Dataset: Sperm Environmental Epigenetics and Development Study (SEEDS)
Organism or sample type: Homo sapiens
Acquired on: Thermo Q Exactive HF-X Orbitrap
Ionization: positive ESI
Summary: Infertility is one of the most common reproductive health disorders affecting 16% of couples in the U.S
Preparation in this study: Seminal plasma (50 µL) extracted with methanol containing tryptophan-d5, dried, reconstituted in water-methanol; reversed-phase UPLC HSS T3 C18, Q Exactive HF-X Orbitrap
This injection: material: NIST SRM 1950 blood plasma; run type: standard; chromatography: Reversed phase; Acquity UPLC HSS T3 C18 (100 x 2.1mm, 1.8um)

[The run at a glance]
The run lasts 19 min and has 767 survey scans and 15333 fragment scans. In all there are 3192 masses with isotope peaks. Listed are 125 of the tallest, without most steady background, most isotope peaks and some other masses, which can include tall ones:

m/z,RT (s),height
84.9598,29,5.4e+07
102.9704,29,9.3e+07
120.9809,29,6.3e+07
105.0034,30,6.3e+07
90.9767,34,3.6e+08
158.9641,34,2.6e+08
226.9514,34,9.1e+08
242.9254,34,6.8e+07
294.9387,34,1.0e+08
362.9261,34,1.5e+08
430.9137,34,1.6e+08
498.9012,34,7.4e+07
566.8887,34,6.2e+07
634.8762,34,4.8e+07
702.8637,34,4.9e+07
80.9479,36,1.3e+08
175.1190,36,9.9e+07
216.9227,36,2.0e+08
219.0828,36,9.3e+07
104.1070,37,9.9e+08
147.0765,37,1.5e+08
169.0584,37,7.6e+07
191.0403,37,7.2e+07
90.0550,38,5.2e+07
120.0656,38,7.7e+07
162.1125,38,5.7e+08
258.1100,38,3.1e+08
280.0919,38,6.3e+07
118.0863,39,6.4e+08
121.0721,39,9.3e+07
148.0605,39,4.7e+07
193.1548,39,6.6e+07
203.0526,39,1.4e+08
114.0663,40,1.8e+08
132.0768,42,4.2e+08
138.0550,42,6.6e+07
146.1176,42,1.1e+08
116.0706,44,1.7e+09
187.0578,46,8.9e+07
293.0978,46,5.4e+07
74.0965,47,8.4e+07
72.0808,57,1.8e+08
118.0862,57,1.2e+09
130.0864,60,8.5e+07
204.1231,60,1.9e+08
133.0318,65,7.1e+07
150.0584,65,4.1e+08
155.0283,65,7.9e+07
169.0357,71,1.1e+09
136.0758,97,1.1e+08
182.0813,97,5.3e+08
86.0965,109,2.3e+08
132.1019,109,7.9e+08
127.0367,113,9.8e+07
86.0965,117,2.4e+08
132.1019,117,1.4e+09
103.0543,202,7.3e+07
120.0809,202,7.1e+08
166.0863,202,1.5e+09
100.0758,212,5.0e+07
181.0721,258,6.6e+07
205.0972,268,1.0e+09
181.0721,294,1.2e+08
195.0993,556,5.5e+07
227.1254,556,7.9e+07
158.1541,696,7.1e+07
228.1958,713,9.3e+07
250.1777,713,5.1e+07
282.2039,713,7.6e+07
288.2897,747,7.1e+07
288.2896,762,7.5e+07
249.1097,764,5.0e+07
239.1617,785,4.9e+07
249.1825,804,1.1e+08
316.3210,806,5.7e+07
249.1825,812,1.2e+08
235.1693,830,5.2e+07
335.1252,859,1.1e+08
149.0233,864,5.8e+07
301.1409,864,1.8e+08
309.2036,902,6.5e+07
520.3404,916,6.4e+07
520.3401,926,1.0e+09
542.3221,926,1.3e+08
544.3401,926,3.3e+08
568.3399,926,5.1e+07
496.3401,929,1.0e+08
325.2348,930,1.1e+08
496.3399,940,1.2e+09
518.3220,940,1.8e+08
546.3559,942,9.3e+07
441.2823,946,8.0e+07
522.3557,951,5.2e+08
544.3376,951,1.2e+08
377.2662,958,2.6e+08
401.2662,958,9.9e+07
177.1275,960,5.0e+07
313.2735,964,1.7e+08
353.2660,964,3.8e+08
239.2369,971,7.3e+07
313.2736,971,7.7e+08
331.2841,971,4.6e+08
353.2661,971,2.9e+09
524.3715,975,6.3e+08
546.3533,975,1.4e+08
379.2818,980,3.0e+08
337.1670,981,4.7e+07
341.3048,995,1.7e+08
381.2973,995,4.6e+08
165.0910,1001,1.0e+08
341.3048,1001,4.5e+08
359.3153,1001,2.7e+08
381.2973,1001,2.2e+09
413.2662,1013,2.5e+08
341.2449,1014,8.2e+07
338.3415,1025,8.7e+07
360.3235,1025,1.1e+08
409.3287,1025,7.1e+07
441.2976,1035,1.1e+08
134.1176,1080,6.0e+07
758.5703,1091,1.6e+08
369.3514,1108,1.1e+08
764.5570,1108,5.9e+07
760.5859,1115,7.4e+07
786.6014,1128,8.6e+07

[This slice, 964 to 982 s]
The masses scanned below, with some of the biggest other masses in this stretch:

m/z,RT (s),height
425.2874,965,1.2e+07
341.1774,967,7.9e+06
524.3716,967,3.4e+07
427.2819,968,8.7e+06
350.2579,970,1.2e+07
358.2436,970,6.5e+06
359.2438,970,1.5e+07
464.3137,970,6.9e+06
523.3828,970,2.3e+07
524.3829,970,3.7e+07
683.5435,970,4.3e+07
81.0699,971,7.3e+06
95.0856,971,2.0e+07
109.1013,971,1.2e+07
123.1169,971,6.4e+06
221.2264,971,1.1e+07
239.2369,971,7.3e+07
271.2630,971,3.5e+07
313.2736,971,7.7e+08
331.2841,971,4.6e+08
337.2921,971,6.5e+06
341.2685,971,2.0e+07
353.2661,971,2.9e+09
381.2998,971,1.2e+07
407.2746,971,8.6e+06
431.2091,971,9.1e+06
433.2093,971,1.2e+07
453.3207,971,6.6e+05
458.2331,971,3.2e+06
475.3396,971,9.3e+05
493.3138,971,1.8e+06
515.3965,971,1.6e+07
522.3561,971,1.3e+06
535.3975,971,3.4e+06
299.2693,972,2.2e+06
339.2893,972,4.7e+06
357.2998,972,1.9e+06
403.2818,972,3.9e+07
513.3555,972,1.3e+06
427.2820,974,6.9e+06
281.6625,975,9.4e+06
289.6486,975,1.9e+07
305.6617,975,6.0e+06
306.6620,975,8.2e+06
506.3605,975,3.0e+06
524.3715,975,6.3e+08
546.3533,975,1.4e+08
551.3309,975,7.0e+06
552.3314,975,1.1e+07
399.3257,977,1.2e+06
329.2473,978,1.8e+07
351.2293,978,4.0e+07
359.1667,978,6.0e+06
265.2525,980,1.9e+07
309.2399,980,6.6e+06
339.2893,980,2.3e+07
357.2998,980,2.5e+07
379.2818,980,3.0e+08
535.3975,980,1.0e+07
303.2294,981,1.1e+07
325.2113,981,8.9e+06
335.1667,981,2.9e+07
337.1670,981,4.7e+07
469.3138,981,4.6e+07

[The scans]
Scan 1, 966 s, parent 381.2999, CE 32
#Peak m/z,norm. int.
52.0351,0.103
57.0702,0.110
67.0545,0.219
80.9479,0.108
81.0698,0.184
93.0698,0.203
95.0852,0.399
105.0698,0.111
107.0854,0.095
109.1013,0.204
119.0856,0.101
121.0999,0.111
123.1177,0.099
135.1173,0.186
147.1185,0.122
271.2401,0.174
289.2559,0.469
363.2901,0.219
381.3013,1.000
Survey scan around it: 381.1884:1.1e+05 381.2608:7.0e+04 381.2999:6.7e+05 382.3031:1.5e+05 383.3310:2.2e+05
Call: Composition C23H41O4+; not identified further.
Peaks: 57.0702: C4H9+; 67.0545: C5H7+; 81.0698: C6H9+; 93.0698: C7H9+; 95.0852: C7H11+; 105.0698: C8H9+; 107.0854: C8H11+; 109.1013: C8H13+; 119.0856: C9H11+; 123.1177: C9H15+; 135.1173: C10H15+; 363.2901: C23H39O3+ (H2O lost); 381.3013: C23H41O4+ precursor

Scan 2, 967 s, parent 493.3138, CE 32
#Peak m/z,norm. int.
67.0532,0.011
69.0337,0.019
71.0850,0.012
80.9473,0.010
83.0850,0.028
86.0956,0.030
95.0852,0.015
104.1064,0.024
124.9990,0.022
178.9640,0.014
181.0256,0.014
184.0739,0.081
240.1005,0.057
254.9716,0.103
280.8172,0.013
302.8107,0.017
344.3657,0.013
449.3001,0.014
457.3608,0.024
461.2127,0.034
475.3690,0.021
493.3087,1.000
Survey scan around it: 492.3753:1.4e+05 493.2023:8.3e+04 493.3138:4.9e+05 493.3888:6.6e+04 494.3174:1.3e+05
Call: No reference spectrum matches. No confident formula. Low-mass fragments fit 95.0852 C7H11+, 69.0337 C4H5O+.

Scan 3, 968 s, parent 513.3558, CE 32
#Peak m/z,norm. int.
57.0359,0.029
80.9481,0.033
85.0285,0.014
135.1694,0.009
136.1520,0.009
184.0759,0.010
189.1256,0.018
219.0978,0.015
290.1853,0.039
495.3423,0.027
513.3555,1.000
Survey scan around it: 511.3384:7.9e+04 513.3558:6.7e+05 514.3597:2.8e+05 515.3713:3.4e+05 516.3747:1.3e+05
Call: Composition C30H50NaO5+; not identified further. Another ion of the same compound would help confirm this.

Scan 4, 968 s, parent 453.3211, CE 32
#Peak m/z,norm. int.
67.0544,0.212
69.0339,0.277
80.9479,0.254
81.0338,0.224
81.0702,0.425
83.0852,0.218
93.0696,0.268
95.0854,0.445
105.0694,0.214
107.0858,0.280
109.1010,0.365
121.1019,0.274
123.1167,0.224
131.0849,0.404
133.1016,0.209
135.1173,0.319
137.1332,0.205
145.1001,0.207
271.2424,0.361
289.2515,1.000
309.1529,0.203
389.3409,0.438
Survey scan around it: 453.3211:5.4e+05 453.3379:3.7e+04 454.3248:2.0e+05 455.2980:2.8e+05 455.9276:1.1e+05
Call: Composition C26H45O6+; not identified further.
Peaks: 67.0544: C5H7+; 69.0339: C4H5O+; 81.0338: C5H5O+; 81.0702: C6H9+; 83.0852: C6H11+; 93.0696: C7H9+; 95.0854: C7H11+; 105.0694: C8H9+; 107.0858: C8H11+; 109.1010: C8H13+; 121.1019: C9H13+; 123.1167: C9H15+; 131.0849: C10H11+; 133.1016: C10H13+; 135.1173: C10H15+; 137.1332: C10H17+; 271.2424: C20H31+ (C6H14O6 lost)

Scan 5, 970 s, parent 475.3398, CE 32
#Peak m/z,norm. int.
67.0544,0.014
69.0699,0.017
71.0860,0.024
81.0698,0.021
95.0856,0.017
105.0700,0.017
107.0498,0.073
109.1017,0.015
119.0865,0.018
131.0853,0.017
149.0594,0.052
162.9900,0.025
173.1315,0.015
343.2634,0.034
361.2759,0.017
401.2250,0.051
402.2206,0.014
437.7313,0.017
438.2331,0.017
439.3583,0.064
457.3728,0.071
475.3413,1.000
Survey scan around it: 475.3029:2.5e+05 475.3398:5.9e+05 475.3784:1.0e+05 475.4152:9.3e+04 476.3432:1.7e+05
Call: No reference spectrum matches. No confident formula. Low-mass fragments fit 131.0853 C10H11+, 109.1017 C8H13+, 105.0700 C8H9+, 95.0856 C7H11+, 81.0698 C6H9+, 71.0860 C5H11+, 69.0699 C5H9+, 67.0544 C5H7+.

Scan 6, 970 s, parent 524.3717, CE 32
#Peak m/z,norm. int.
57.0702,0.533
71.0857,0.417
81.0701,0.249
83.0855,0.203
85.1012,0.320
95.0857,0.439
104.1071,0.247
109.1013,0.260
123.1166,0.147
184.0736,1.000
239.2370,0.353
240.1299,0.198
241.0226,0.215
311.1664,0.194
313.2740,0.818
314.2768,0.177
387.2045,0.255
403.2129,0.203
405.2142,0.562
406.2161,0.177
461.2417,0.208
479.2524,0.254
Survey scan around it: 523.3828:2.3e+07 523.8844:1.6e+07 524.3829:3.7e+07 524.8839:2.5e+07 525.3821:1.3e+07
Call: Composition C26H55NO7P+; not identified further. Likely class: Glycerophospholipids. A better scan would help confirm this. The spectrum may be mixed.
Peaks: 57.0702: C4H9+; 71.0857: C5H11+; 81.0701: C6H9+; 83.0855: C6H11+; 85.1012: C6H13+; 95.0857: C7H11+; 104.1071: C5H14NO+; 109.1013: C8H13+; 123.1166: C9H15+; 184.0736: C5H15NO4P+; 239.2370: C16H31O+; 313.2740: C19H37O3+

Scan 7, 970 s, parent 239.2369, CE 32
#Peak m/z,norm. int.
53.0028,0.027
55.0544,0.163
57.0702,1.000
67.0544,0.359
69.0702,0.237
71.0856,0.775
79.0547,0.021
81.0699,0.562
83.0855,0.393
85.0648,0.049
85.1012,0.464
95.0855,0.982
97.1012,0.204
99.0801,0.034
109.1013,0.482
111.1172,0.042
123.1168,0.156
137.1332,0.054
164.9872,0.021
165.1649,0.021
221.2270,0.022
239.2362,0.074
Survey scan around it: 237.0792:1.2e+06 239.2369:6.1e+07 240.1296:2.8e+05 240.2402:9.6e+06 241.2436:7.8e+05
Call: Composition C16H31O+; not identified further. Likely class: Fatty Acyls.
Peaks: 55.0544: C4H7+ (C12H24O lost); 57.0702: C4H9+ (C12H22O lost); 67.0544: C5H7+ (C11H24O lost); 69.0702: C5H9+ (C11H22O lost); 71.0856: C5H11+ (C11H20O lost); 81.0699: C6H9+ (C10H22O lost); 83.0855: C6H11+ (C10H20O lost); 85.0648: C5H9O+ (C11H22 lost); 85.1012: C6H13+ (C10H18O lost); 95.0855: C7H11+ (C9H20O lost); 97.1012: C7H13+ (C9H18O lost); 109.1013: C8H13+ (C8H18O lost); 111.1172: C8H15+ (C8H16O lost); 123.1168: C9H15+ (C7H16O lost); 137.1332: C10H17+ (C6H14O lost); 239.2362: C16H31O+ precursor

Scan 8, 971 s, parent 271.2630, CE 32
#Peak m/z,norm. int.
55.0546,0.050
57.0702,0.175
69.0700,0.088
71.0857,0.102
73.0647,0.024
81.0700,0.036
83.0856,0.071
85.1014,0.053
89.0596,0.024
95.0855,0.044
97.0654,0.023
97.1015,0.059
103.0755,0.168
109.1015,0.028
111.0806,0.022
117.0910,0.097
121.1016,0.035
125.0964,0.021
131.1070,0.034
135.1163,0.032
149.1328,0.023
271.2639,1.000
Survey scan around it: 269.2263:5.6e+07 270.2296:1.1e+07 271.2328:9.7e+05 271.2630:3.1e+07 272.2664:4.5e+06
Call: Likely formula C17H34O2 ([M+H]+, ion C17H35O2+). Likely class: Fatty Acyls.
Chance of each structure for C17H34O2 [M+H]+: Methyl hexadecanoate, CCCCCCCCCCCCCCCC(=O)OC: 0.38; other: 0.62
Peaks: 55.0546: C4H7+; 57.0702: C4H9+; 69.0700: C5H9+; 71.0857: C5H11+; 73.0647: C4H9O+ (C13H26O lost); 81.0700: C6H9+; 83.0856: C6H11+ (C11H24O2 lost); 85.1014: C6H13+ (C11H22O2 lost); 95.0855: C7H11+; 97.0654: C6H9O+; 97.1015: C7H13+ (C10H22O2 lost); 103.0755: C5H11O2+ (C12H24 lost); 109.1015: C8H13+; 111.0806: C7H11O+; 117.0910: C6H13O2+ (C11H22 lost); 121.1016: C9H13+; 125.0964: C8H13O+; 131.1070: C7H15O2+ (C10H20 lost); 135.1163: C10H15+; 149.1328: C11H17+; 271.2639: C17H35O2+ precursor

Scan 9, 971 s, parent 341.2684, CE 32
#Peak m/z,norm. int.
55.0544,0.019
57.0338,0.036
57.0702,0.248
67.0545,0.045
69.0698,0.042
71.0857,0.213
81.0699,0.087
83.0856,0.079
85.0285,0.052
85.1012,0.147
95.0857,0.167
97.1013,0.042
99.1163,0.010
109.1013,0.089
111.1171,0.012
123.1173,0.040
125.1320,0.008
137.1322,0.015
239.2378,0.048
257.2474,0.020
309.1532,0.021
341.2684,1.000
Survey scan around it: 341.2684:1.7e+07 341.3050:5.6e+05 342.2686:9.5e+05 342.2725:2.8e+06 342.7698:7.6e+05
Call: Tentative composition C20H37O4+. The call may need more than this one scan.
Peaks: 55.0544: C4H7+; 57.0338: C3H5O+; 57.0702: C4H9+; 67.0545: C5H7+; 69.0698: C5H9+; 71.0857: C5H11+; 81.0699: C6H9+; 83.0856: C6H11+; 85.0285: C4H5O2+; 85.1012: C6H13+; 95.0857: C7H11+; 97.1013: C7H13+; 99.1163: C7H15+; 109.1013: C8H13+; 111.1171: C8H15+; 123.1173: C9H15+; 137.1322: C10H17+; 239.2378: C16H31O+ (C4H6O3 lost); 257.2474: C16H33O2+ (C4H4O2 lost); 341.2684: C20H37O4+ precursor

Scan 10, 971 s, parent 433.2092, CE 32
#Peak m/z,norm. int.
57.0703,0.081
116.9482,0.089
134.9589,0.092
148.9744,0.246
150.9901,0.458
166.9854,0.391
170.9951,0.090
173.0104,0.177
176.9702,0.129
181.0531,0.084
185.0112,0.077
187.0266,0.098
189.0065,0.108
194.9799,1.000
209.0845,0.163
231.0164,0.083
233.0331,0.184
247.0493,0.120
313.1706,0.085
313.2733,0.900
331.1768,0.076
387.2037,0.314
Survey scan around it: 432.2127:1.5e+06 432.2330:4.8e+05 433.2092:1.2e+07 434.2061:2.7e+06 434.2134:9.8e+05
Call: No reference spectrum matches. No confident formula. Mass differences fit CH2O2 to 387.2037. Low-mass fragments fit 57.0703 C4H9+.

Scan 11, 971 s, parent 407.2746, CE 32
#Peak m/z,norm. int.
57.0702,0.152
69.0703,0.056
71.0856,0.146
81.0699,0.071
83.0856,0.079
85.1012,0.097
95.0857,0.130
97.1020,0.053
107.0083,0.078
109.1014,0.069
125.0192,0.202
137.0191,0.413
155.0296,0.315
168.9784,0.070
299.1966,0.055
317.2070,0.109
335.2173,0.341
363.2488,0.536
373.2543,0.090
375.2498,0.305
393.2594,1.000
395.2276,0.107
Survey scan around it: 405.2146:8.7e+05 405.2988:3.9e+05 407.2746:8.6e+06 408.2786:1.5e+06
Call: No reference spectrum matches. No confident formula. Mass differences fit CH4O to 375.2498. Low-mass fragments fit 109.1014 C8H13+, 95.0857 C7H11+, 85.1012 C6H13+, 83.0856 C6H11+, 81.0699 C6H9+, 71.0856 C5H11+, 69.0703 C5H9+, 57.0702 C4H9+.

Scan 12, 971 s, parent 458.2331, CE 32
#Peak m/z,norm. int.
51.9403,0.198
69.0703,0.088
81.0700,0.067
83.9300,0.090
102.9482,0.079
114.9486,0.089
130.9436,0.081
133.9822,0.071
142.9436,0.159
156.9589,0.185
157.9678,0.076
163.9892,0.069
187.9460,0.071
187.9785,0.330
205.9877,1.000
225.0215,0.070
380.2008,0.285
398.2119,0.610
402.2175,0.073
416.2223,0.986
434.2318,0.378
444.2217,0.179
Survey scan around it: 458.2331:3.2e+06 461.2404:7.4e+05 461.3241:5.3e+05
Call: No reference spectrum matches. No confident formula. Mass differences fit C2H2O to 416.2223, C2H4O2 to 398.2119. Low-mass fragments fit 81.0700 C6H9+, 69.0703 C5H9+.

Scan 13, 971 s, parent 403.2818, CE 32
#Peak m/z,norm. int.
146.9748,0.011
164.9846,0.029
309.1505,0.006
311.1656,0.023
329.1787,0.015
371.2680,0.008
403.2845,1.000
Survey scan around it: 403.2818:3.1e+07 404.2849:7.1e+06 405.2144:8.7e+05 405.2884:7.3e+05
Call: Composition C23H40NaO4+; not identified further. Another ion of the same compound would help confirm this.

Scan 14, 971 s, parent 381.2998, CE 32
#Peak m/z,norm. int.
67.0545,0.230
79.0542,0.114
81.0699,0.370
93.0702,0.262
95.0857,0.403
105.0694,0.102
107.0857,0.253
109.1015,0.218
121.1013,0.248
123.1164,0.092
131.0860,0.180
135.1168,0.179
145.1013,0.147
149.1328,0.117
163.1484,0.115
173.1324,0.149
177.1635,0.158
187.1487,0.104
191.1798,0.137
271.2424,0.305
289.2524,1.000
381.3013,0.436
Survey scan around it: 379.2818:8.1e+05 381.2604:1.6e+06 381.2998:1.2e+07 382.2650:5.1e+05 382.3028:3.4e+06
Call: Likely formula C23H40O4 ([M+H]+, ion C23H41O4+). Likely class: Glycerolipids.
Peaks: 67.0545: C5H7+; 79.0542: C6H7+; 81.0699: C6H9+; 93.0702: C7H9+; 95.0857: C7H11+; 105.0694: C8H9+; 107.0857: C8H11+; 109.1015: C8H13+; 121.1013: C9H13+; 123.1164: C9H15+; 131.0860: C10H11+; 135.1168: C10H15+; 145.1013: C11H13+; 149.1328: C11H17+; 163.1484: C12H19+; 173.1324: C13H17+; 177.1635: C13H21+; 187.1487: C14H19+; 191.1798: C14H23+ (C9H18O4 lost); 271.2424: C20H31+; 289.2524: C20H33O+ (C3H8O3 lost); 381.3013: C23H41O4+ precursor

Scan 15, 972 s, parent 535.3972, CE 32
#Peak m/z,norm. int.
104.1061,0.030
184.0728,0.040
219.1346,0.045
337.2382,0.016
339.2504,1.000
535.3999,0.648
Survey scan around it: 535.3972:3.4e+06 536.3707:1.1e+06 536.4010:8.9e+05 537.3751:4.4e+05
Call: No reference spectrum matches. No confident formula.

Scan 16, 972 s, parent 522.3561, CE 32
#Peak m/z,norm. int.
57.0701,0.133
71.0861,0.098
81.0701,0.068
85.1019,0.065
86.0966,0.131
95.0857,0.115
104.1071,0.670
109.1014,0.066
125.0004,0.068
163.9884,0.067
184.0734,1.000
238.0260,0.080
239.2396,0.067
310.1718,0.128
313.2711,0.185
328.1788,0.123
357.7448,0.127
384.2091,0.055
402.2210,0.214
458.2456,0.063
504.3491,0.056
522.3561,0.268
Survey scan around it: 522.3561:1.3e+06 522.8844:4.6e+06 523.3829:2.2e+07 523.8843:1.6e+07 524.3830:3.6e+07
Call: Composition C26H53NO7P+; not identified further. Likely class: Glycerophospholipids.
Peaks: 57.0701: C4H9+; 71.0861: C5H11+; 81.0701: C6H9+; 85.1019: C6H13+; 86.0966: C5H12N+; 95.0857: C7H11+; 104.1071: C5H14NO+; 109.1014: C8H13+; 125.0004: C2H6O4P+; 184.0734: C5H15NO4P+; 522.3561: C26H53NO7P+ precursor

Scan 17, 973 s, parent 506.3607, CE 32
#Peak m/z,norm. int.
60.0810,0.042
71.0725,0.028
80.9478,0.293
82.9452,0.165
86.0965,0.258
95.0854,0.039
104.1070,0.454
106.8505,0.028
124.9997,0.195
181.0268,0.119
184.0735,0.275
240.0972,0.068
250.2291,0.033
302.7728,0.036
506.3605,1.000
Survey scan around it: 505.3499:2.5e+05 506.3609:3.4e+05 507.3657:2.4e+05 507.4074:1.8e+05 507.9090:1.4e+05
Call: Elutes with scan 6, and the two masses fit one molecule, C26H54NO7P, as [M+H]+ there and [M+H-H2O]+ here. Going by this scan only: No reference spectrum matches. No confident formula. Low-mass fragments fit 104.1070 C5H14NO+, 95.0854 C7H11+, 86.0965 C5H12N+, 60.0810 C3H10N+. Possible markers: 104.1070 (choline).

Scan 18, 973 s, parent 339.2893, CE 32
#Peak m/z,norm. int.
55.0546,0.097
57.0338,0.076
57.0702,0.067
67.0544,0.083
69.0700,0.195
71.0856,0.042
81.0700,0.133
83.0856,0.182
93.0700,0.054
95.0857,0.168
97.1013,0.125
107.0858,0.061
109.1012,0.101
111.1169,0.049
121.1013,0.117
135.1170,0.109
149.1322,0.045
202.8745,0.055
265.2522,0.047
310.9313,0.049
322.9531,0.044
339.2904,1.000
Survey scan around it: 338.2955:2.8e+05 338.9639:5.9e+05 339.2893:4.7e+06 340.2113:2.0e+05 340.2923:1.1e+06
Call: Composition C21H39O3+; not identified further. Likely class: Glycerolipids.
Peaks: 55.0546: C4H7+; 57.0338: C3H5O+; 57.0702: C4H9+; 67.0544: C5H7+; 69.0700: C5H9+; 71.0856: C5H11+; 81.0700: C6H9+; 83.0856: C6H11+; 93.0700: C7H9+; 95.0857: C7H11+; 97.1013: C7H13+; 107.0858: C8H11+; 109.1012: C8H13+; 111.1169: C8H15+; 121.1013: C9H13+; 135.1170: C10H15+; 149.1322: C11H17+ (C10H22O3 lost); 265.2522: C18H33O+ (C3H6O2 lost); 339.2904: C21H39O3+ precursor

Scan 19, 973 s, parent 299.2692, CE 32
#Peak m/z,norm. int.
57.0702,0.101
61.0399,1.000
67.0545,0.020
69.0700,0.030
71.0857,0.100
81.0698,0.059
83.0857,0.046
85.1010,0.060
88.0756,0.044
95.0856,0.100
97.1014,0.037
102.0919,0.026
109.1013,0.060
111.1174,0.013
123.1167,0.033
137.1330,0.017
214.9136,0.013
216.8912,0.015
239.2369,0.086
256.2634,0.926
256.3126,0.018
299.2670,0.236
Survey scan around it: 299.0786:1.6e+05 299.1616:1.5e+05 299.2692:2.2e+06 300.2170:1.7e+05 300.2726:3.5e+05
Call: Likely formula C17H34N2O2 ([M+H]+, ion C17H35N2O2+).
Chance of each structure for C17H34N2O2 [M+H]+: N-carbamoylhexadecanamide, CCCCCCCCCCCCCCCC(=O)NC(N)=O: 0.27; other: 0.73
Peaks: 57.0702: C4H9+; 71.0857: C5H11+; 81.0698: C6H9+; 83.0857: C6H11+; 85.1010: C6H13+; 88.0756: C4H10NO+; 95.0856: C7H11+; 109.1013: C8H13+ (C9H22N2O2 lost); 239.2369: C16H31O+ (CH4N2O lost); 256.2634: C16H34NO+ (HNCO lost); 299.2670: C17H35N2O2+ precursor

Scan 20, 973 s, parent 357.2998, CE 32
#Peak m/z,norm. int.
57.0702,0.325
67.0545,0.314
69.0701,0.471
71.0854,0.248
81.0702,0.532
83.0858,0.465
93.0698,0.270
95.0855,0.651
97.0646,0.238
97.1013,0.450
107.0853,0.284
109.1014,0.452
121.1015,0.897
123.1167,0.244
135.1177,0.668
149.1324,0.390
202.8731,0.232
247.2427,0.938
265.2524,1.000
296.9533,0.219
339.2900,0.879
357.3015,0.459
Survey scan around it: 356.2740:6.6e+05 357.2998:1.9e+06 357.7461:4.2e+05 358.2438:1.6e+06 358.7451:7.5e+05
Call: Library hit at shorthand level: MG 18:1 | C21H40O4 | [M+H]+.
Peaks: 57.0702: C4H9+; 67.0545: C5H7+; 69.0701: C5H9+; 71.0854: C5H11+; 81.0702: C6H9+; 83.0858: C6H11+; 93.0698: C7H9+; 95.0855: C7H11+; 97.0646: C6H9O+; 97.1013: C7H13+; 107.0853: C8H11+; 109.1014: C8H13+; 121.1015: C9H13+; 123.1167: C9H15+; 135.1177: C10H15+; 149.1324: C11H17+; 247.2427: C18H31+; 265.2524: C18H33O+ (C3H8O3 lost); 339.2900: C21H39O3+ (H2O lost); 357.3015: C21H41O4+ precursor

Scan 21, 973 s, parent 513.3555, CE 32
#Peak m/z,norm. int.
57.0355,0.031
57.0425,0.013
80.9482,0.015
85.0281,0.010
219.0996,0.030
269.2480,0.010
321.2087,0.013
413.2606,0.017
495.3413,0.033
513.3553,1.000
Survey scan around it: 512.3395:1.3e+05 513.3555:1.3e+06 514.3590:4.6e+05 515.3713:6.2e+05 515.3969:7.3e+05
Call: Tentative composition C30H50NaO5+.

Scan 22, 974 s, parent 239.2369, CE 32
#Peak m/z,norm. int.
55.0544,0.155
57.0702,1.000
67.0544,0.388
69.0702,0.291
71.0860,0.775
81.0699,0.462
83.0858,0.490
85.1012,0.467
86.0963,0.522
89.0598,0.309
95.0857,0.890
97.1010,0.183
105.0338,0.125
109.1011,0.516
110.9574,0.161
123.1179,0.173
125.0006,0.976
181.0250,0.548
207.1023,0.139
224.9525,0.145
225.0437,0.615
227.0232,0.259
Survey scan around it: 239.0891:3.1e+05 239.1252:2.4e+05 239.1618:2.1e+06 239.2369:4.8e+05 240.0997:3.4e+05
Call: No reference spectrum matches. No confident formula. Low-mass fragments fit 109.1011 C8H13+, 97.1010 C7H13+, 95.0857 C7H11+, 85.1012 C6H13+, 83.0858 C6H11+, 81.0699 C6H9+, 71.0860 C5H11+, 69.0702 C5H9+, 67.0544 C5H7+, 57.0702 C4H9+, 55.0544 C4H7+. The spectrum may be mixed.

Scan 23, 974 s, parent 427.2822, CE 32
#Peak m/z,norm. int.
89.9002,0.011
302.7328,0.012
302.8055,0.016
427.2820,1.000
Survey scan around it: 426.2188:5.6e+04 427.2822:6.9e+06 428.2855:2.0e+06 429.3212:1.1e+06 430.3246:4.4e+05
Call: Composition C25H40NaO4+; not identified further. Another ion of the same compound would help confirm this.

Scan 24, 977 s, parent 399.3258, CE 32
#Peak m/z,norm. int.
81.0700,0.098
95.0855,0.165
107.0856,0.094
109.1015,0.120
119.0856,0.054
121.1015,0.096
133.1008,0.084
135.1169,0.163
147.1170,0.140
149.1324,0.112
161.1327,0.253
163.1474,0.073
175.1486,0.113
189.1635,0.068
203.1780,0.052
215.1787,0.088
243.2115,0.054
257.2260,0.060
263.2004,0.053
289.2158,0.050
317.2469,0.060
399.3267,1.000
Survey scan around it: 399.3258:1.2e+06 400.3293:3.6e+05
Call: Likely formula C27H46O4 ([M+H-2H2O]+, ion C27H43O2+). Likely class: Steroids and steroid derivatives.
Chance of each structure: 3beta,7beta-Dihydroxy-5beta-cholestan-26-oic acid, CC(CCCC(C)C1CCC2C3C(O)CC4CC(O)CCC4(C)C3CCC12C)C(=O)O as [M+H-2H2O]+: 0.21; 3-hydroxy-5-cholestenoic acid, CC(CCCC(C)C1CCC2C3CC=C4CC(O)CCC4(C)C3CCC12C)C(=O)O as [M+H-H2O]+: 0.20; other: 0.59
Peaks: 81.0700: C6H9+; 95.0855: C7H11+; 107.0856: C8H11+; 109.1015: C8H13+; 119.0856: C9H11+; 121.1015: C9H13+; 133.1008: C10H13+; 135.1169: C10H15+; 147.1170: C11H15+; 149.1324: C11H17+; 161.1327: C12H17+; 163.1474: C12H19+; 175.1486: C13H19+; 189.1635: C14H21+; 215.1787: C16H23+ (C11H20O2 lost); 243.2115: C18H27+ (C9H16O2 lost); 257.2260: C19H29+ (C8H14O2 lost); 263.2004: C17H27O2+ (C10H16 lost); 289.2158: C19H29O2+ (C8H14 lost); 317.2469: C21H33O2+ (C6H10 lost); 399.3267: C27H43O2+ precursor

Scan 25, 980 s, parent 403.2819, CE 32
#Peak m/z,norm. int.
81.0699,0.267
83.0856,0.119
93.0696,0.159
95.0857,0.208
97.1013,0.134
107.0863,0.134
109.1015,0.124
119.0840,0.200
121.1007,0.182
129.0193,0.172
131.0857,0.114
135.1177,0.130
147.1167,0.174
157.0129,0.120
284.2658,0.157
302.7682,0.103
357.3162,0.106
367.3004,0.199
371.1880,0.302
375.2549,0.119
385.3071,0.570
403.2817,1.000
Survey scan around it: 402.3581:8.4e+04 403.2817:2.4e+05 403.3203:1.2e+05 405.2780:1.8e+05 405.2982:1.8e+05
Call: Elutes with scan 14, and the two masses fit one molecule, C23H40O4, as [M+H]+ there and [M+Na]+ here. So this ion is probably C23H40NaO4+.
Peaks: 81.0699: C6H9+; 83.0856: C6H11+; 93.0696: C7H9+; 95.0857: C7H11+; 97.1013: C7H13+; 107.0863: C8H11+; 109.1015: C8H13+; 121.1007: C9H13+; 129.0193: C5H5O4+; 131.0857: C10H11+; 135.1177: C10H15+; 147.1167: C11H15+; 403.2817: C23H40NaO4+ precursor

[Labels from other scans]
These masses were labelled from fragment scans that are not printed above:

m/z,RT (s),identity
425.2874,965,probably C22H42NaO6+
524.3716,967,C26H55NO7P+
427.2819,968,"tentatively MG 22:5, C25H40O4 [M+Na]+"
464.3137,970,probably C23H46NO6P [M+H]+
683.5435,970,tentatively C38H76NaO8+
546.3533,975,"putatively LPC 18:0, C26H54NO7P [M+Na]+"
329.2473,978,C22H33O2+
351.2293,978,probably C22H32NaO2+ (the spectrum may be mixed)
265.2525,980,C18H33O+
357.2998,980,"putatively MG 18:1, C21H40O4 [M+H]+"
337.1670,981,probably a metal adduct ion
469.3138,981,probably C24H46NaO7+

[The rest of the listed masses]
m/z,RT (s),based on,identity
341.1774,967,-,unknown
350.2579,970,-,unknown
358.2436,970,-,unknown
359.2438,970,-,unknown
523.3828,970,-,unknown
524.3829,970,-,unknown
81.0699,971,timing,probably an in-source fragment of the molecule that gives 381.2998 (C23H40O4)
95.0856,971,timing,probably an in-source fragment of the molecule that gives 381.2998 (C23H40O4)
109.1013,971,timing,probably an in-source fragment of the molecule that gives 381.2998 (C23H40O4)
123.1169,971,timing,probably an in-source fragment of the molecule that gives 341.2685 (tentatively C20H37O4+)
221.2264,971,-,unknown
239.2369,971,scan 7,C16H31O+
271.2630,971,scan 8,probably C17H34O2 [M+H]+
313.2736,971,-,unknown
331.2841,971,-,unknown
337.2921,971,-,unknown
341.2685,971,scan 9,tentatively C20H37O4+
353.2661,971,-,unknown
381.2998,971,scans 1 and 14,probably C23H40O4 [M+H]+
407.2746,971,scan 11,unknown
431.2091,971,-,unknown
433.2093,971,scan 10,unknown
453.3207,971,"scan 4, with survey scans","probably an isotope peak of 452.3140, and not the ion that its scan alone suggests"
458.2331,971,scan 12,unknown
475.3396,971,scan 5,unknown
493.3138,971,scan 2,unknown
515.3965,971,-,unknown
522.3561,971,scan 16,C26H53NO7P+
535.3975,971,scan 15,unknown
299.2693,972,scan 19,probably C17H34N2O2 [M+H]+
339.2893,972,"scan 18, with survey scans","probably an isotope peak of 337.2921, and not the ion that its scan alone suggests"
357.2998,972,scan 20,"putatively MG 18:1, C21H40O4 [M+H]+"
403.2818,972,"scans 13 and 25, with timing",probably [M+Na]+ of the molecule that gives 381.2998 (C23H40O4)
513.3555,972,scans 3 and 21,probably C30H50NaO5+
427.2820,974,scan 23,probably C25H40NaO4+
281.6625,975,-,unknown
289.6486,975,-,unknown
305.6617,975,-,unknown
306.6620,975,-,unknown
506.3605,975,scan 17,unknown
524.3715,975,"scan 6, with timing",probably [M+H]+ of the molecule that gives 546.3533 (putatively LPC 18:0)
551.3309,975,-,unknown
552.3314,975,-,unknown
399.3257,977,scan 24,probably C27H46O4 [M+H-2H2O]+
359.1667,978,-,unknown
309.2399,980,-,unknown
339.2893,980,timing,probably [M+H-H2O]+ of the molecule that gives 357.2998 (putatively MG 18:1)
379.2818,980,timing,probably [M+Na]+ of the molecule that gives 357.2998 (putatively MG 18:1)
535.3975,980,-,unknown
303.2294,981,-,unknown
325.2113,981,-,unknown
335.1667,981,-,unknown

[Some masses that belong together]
- At 971 s, 5 masses probably come from one molecule, C23H40O4: 381.2998 [M+H]+, 403.2818 [M+Na]+, 81.0699 fragment, 95.0856 fragment and 109.1013 fragment.
- At 975 s, 2 masses probably come from one molecule, putatively LPC 18:0 (C26H54NO7P): 546.3533 [M+Na]+ and 524.3715 [M+H]+.
- At 980 s, 3 masses probably come from one molecule, putatively MG 18:1 (C21H40O4): 357.2998 [M+H]+, 379.2818 [M+Na]+ and 339.2893 [M+H-H2O]+.